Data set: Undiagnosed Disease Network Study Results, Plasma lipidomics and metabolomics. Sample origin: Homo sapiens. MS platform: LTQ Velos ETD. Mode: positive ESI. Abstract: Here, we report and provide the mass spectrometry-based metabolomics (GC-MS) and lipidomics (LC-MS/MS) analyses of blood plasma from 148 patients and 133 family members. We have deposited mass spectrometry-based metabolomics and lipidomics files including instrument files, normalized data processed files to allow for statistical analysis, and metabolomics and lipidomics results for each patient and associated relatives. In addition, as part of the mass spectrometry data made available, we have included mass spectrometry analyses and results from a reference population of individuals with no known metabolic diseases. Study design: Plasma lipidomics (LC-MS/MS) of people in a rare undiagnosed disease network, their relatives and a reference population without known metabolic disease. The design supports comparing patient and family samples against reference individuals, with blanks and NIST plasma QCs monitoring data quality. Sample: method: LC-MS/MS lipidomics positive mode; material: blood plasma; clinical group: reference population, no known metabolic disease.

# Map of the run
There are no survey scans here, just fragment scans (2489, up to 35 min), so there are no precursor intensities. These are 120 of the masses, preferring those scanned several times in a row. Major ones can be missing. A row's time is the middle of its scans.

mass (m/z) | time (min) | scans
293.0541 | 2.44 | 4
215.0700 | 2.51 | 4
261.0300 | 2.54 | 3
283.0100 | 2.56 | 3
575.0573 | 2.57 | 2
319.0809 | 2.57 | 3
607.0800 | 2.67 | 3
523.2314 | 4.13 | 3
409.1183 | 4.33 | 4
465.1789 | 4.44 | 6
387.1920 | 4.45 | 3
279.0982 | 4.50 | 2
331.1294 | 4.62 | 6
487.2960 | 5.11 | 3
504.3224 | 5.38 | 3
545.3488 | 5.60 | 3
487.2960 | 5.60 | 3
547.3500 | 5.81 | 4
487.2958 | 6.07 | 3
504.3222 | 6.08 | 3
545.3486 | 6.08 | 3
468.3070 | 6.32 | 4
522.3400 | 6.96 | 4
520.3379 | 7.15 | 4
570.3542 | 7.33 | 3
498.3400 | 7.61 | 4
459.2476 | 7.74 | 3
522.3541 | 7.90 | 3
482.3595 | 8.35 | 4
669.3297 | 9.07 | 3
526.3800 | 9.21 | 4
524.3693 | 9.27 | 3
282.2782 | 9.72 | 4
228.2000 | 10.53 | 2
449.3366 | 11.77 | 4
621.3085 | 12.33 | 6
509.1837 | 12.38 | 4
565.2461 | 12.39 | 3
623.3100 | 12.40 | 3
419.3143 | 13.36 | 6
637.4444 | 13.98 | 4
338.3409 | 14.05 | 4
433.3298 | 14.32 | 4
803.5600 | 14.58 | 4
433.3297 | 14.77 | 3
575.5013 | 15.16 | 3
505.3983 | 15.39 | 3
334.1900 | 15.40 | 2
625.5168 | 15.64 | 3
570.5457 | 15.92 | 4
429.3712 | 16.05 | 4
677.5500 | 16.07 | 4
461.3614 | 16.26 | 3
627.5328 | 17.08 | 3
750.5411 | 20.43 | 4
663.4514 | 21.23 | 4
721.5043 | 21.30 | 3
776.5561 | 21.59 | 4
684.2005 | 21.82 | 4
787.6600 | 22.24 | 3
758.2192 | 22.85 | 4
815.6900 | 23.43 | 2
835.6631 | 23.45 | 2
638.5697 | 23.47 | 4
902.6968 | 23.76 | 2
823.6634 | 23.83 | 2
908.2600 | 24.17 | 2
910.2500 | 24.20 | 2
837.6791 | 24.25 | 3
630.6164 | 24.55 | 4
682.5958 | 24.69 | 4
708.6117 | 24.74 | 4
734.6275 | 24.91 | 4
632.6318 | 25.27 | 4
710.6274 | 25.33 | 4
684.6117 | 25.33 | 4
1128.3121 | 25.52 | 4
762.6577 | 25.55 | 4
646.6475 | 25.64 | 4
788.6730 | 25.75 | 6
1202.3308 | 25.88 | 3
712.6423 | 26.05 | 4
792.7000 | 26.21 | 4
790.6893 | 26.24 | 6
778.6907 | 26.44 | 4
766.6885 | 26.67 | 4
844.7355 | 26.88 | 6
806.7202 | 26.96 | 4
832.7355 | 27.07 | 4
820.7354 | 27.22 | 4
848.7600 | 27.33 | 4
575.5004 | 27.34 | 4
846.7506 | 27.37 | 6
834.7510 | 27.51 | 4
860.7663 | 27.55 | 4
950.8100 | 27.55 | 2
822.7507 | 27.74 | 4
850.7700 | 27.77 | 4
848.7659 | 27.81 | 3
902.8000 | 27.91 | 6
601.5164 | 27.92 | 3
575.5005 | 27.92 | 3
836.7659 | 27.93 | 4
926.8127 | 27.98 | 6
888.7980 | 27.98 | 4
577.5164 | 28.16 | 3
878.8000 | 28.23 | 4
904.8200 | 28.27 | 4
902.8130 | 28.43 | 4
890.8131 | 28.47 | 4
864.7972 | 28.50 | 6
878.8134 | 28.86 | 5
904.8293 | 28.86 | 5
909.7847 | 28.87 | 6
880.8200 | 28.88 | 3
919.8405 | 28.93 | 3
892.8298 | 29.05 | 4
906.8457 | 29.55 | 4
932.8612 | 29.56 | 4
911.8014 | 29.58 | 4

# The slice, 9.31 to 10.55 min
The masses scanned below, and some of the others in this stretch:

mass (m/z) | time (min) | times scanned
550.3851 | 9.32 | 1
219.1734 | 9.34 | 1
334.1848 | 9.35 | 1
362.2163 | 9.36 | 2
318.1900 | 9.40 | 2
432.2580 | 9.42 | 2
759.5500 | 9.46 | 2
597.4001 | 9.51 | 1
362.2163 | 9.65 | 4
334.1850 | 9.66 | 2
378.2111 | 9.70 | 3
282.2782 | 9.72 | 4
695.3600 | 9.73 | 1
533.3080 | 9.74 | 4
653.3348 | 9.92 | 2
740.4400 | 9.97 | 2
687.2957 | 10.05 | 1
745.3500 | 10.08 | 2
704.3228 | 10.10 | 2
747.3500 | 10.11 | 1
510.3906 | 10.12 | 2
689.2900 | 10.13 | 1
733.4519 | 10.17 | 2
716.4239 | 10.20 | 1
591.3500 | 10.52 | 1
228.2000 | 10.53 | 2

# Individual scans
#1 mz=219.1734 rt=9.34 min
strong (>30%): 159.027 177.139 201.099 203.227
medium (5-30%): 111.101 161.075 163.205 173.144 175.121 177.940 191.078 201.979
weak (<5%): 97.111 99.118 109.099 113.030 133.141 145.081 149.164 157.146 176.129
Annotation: Composition C15H23O+; not identified further. This scan alone may not settle the call.

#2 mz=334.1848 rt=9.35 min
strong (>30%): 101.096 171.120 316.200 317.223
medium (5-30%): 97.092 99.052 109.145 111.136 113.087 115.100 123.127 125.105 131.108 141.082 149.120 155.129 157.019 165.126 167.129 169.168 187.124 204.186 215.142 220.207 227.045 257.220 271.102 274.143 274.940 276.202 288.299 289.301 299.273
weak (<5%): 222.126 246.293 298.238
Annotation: Mass differences fit C8H13NO5 to 131.108. By mass alone: 167.129 C8H15N4+, 155.129 C7H15N4+, 101.096 C6H13O+.

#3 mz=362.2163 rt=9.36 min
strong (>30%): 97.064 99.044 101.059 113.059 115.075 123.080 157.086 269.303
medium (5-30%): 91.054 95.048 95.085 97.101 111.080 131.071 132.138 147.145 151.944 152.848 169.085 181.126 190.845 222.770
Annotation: Ion C17H32NO7+, likely [M+NH4]+ of C17H28O7; structure open.
Annotated peaks:
- 91.054 C7H7+
- 95.048 C6H7O+
- 95.085 C7H11+
- 97.064 C6H9O+
- 97.101 C7H13+
- 99.044 C5H7O2+
- 101.059 C5H9O2+
- 111.080 C7H11O+
- 113.059 C6H9O2+
- 115.075 C6H11O2+
- 123.080 C8H11O+
- 131.071 C6H11O3+
- 157.086 C8H13O3+
- 169.085 C9H13O3+

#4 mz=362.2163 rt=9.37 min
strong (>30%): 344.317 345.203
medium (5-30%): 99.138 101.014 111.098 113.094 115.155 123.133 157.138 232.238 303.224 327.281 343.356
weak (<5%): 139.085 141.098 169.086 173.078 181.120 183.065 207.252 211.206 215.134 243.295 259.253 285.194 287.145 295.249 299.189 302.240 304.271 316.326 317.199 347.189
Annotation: Composition C17H32NO7+; not identified further. This scan alone may not settle the call.

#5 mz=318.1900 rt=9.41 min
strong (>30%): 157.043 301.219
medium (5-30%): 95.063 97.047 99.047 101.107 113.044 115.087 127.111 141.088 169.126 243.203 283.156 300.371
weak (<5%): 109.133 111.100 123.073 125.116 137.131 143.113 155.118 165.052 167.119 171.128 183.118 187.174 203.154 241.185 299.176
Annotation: Composition C15H28NO6+; not identified further. This scan alone may not settle the call. Some main peaks are unassigned, so the spectrum may be mixed.

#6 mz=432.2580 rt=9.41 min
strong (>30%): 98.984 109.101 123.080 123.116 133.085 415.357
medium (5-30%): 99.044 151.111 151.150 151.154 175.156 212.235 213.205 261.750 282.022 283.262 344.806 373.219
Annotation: By mass alone: 151.111 C10H15O+, 123.116 C9H15+, 109.101 C8H13+, 99.044 C5H7O2+.

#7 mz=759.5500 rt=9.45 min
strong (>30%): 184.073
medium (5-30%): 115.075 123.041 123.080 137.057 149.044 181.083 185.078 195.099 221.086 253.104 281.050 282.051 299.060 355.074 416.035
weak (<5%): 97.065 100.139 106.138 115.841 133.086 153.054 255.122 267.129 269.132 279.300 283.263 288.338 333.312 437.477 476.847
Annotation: By mass alone: 149.044 C5H9O5+, 123.080 C8H11O+, 115.075 C6H11O2+.

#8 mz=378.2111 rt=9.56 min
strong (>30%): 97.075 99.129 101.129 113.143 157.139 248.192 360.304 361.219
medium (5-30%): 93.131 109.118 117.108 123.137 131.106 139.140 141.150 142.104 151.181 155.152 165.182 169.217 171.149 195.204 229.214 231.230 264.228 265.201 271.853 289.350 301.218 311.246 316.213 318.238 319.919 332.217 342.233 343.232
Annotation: By mass alone: 171.149 C9H19N2O+, 131.106 C7H15O2+, 97.075 C5H9N2+.

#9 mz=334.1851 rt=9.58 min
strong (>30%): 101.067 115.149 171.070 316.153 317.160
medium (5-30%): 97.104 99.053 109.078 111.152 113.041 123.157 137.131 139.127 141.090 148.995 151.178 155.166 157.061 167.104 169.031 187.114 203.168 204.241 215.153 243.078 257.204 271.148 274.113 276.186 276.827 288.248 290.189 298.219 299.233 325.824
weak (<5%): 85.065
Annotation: Tentative composition C15H28NO7+. This scan alone may not settle the call.

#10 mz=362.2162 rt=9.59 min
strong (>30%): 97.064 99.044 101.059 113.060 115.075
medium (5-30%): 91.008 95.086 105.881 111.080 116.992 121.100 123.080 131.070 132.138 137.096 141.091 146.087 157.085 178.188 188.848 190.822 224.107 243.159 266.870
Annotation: Ion C17H32NO7+, likely [M+NH4]+ of C17H28O7; structure open.
Annotated peaks:
- 95.086 C7H11+
- 97.064 C6H9O+
- 99.044 C5H7O2+
- 101.059 C5H9O2+
- 111.080 C7H11O+
- 113.060 C6H9O2+
- 115.075 C6H11O2+
- 121.100 C9H13+
- 123.080 C8H11O+
- 131.070 C6H11O3+
- 137.096 C9H13O+
- 141.091 C8H13O2+
- 157.085 C8H13O3+
- 243.159 C13H23O4+

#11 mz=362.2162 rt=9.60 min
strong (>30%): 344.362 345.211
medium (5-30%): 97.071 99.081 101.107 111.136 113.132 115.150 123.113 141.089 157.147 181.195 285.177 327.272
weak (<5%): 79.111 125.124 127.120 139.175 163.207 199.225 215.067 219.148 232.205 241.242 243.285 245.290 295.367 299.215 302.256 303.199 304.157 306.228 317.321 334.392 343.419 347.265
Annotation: Composition C17H32NO7+; not identified further. This scan alone may not settle the call.

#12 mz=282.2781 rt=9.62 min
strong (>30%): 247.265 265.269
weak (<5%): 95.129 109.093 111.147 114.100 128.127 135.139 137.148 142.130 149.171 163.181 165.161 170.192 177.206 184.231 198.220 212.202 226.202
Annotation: Tentative composition C18H36NO+. This scan alone may not settle the call. Some main peaks are unassigned, so the spectrum may be mixed.

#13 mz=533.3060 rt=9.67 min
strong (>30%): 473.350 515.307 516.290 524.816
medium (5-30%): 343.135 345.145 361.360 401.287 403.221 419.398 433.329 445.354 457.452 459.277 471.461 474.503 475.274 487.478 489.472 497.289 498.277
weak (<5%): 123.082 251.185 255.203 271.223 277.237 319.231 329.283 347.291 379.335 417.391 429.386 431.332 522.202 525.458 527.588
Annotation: Tentative composition C28H46NaO8+. This scan alone may not settle the call.

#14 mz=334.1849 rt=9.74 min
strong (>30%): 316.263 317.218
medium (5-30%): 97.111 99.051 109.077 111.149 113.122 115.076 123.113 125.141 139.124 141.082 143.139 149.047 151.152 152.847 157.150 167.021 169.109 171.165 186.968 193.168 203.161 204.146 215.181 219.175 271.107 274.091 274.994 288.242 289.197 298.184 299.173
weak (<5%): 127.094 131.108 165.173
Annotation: Composition C15H28NO7+; not identified further. This scan alone may not settle the call.

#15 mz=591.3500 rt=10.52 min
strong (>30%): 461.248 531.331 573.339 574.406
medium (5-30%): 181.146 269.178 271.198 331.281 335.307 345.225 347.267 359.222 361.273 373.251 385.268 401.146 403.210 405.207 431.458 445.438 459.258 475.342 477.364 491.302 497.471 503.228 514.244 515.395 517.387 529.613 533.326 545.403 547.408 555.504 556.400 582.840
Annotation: Mass differences fit H2O to 573.339, C2H4O2 to 531.331.

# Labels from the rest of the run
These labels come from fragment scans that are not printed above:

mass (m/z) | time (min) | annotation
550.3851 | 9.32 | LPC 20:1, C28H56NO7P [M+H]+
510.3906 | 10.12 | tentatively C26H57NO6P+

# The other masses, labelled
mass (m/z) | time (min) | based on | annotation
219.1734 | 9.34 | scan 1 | probably C15H23O+
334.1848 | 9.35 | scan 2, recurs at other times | unassigned (perhaps background, or a peak's tail)
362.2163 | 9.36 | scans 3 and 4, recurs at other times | probably C17H28O7 [M+NH4]+ (perhaps background, or a peak's tail)
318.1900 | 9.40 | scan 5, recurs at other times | probably C15H28NO6+ (the spectrum may be mixed) (perhaps background, or a peak's tail)
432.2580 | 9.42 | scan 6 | unassigned
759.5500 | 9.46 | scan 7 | unassigned
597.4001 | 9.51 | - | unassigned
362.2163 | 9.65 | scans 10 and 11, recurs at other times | probably C17H28O7 [M+NH4]+ (perhaps background, or a peak's tail)
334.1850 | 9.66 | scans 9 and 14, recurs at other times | tentatively C15H28NO7+ (perhaps background, or a peak's tail)
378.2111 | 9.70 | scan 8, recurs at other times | unassigned (perhaps background, or a peak's tail)
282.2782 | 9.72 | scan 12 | tentatively C18H36NO+ (the spectrum may be mixed)
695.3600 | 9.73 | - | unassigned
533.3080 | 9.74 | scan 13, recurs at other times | tentatively C28H46NaO8+ (perhaps background, or a peak's tail)
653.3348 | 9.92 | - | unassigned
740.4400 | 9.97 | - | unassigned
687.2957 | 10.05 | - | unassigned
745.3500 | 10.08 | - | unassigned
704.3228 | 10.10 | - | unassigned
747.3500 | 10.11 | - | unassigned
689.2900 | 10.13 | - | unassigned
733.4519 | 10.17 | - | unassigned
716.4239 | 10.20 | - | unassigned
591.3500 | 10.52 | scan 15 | unassigned
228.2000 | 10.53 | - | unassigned